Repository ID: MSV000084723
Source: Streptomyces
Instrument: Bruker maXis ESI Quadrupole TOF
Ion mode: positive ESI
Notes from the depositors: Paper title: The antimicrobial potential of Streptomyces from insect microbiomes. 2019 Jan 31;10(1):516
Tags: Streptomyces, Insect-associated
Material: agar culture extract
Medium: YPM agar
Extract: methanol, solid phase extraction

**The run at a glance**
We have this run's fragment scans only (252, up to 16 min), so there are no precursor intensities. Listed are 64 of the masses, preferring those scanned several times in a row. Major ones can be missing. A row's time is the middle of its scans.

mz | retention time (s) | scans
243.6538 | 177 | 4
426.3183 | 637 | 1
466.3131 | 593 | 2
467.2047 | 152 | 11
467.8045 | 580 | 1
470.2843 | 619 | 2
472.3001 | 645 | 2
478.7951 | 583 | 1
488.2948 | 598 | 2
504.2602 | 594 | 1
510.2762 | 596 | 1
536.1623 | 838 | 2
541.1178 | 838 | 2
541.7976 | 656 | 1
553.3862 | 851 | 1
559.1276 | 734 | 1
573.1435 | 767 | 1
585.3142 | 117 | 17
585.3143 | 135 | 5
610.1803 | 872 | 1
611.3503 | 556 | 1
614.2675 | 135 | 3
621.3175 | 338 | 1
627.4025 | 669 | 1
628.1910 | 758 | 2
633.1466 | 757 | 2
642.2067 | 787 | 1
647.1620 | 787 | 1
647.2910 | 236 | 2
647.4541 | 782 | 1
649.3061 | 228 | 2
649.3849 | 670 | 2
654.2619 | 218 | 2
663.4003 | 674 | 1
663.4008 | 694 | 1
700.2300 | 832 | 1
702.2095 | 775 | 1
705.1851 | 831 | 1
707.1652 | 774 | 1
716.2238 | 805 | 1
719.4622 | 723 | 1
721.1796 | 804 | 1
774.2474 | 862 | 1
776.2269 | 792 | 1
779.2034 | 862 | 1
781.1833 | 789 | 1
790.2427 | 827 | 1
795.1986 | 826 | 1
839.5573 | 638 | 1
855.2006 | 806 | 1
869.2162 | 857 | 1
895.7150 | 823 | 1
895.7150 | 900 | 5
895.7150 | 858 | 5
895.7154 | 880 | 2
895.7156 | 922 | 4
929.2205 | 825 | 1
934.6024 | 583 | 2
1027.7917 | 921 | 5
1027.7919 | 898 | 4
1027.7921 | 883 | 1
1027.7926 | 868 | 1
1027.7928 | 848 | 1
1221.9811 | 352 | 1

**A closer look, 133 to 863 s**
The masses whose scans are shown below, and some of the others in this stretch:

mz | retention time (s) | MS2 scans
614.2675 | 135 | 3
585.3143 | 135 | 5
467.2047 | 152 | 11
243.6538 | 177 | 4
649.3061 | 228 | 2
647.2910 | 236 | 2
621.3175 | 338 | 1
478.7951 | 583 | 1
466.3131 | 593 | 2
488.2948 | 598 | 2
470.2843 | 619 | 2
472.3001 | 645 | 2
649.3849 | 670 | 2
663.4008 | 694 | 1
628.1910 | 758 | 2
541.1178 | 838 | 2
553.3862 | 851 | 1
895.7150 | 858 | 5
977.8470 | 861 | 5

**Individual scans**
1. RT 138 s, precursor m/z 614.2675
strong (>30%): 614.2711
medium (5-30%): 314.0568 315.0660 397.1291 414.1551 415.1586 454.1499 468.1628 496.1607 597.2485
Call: Losses from the precursor: NH3 to 597.2485. Candidate ion formulas, none certain: C29H45NO11P+, score 0.56; C31H40N3O10+, score 0.15. If C29H45NO11P+: assigned ions: 597.2485 C29H42O11P+, 468.1628 C18H31NO11P+, 454.1499 C17H29NO11P+, 414.1551 C15H29NO10P+, 397.1291 C15H26O10P+, 314.0568 C16H13NO4P+.

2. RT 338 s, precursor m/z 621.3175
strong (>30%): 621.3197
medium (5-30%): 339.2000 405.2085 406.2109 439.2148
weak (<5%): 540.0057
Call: C27H46N6NaO9+; most likely C27H46N6O9 as [M+Na]+. No structure assigned. A better scan would help confirm this. Confidence 0.75.
Chance of each structure for C27H46N6O9 [M+Na]+: O=C1C=CC(=O)N(O)CCCCCNC(=O)CCC(=O)N(O)CCCCCNC(=O)CCC(=O)N(O)CCCCCN1 (in silico) 13%; none of these 87%

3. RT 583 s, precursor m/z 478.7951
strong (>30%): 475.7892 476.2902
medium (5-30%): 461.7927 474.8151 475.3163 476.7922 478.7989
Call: Likely inorganic or metal-containing ion. Confidence 0.80.

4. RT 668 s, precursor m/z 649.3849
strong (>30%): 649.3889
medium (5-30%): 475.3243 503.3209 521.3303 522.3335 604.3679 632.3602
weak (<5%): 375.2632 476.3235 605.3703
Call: C30H54N6NaO8+; most likely C30H54N6O8 as [M+Na]+. No structure assigned. Confidence 0.87. Class: Polypeptides. Another ion of the same compound would help confirm this.
Peak assignments: 604.3679: C29H51N5NaO7+ (loss of CH3NO); 632.3602: C30H51N5NaO8+ (loss of NH3); 649.3889: precursor

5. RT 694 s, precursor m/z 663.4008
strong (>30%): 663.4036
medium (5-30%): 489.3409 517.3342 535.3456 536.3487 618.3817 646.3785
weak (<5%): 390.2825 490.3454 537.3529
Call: Losses from the precursor: NH3 to 646.3785, CH3NO to 618.3817.

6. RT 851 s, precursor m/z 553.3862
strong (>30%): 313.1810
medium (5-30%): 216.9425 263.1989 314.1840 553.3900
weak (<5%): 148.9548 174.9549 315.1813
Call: C30H58NaO5S+; most likely C30H58O5S as [M+Na]+. No structure assigned. Confidence 0.71.
Chance of each structure for C30H58O5S [M+Na]+: Didodecyl 3,3'-sulphinylbispropionate, CCCCCCCCCCCCOC(=O)CC[S+]([O-])CCC(=O)OCCCCCCCCCCCC 37%; none of these 63%

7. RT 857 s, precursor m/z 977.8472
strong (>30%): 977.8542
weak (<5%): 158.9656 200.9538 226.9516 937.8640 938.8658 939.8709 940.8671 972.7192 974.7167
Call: Likely siloxane background ion. A better scan would help confirm this. Confidence 0.93.

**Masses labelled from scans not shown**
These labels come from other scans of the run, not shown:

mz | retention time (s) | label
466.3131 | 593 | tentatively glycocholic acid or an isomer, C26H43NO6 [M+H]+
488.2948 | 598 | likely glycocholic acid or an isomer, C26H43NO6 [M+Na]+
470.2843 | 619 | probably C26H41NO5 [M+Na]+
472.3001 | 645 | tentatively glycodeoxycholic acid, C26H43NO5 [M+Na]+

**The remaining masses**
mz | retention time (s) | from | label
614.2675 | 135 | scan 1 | not assigned
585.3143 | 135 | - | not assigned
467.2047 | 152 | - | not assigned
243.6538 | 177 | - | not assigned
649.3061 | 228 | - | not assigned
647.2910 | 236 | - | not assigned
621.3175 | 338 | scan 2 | probably C27H46N6O9 [M+Na]+
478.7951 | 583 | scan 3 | probably an inorganic or metal-containing ion
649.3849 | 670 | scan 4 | probably C30H54N6O8 [M+Na]+
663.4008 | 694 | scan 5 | not assigned
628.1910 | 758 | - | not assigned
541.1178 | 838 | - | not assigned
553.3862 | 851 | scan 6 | probably C30H58O5S [M+Na]+
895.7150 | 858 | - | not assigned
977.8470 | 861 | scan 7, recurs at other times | probably a siloxane background ion (perhaps background, or a peak's tail)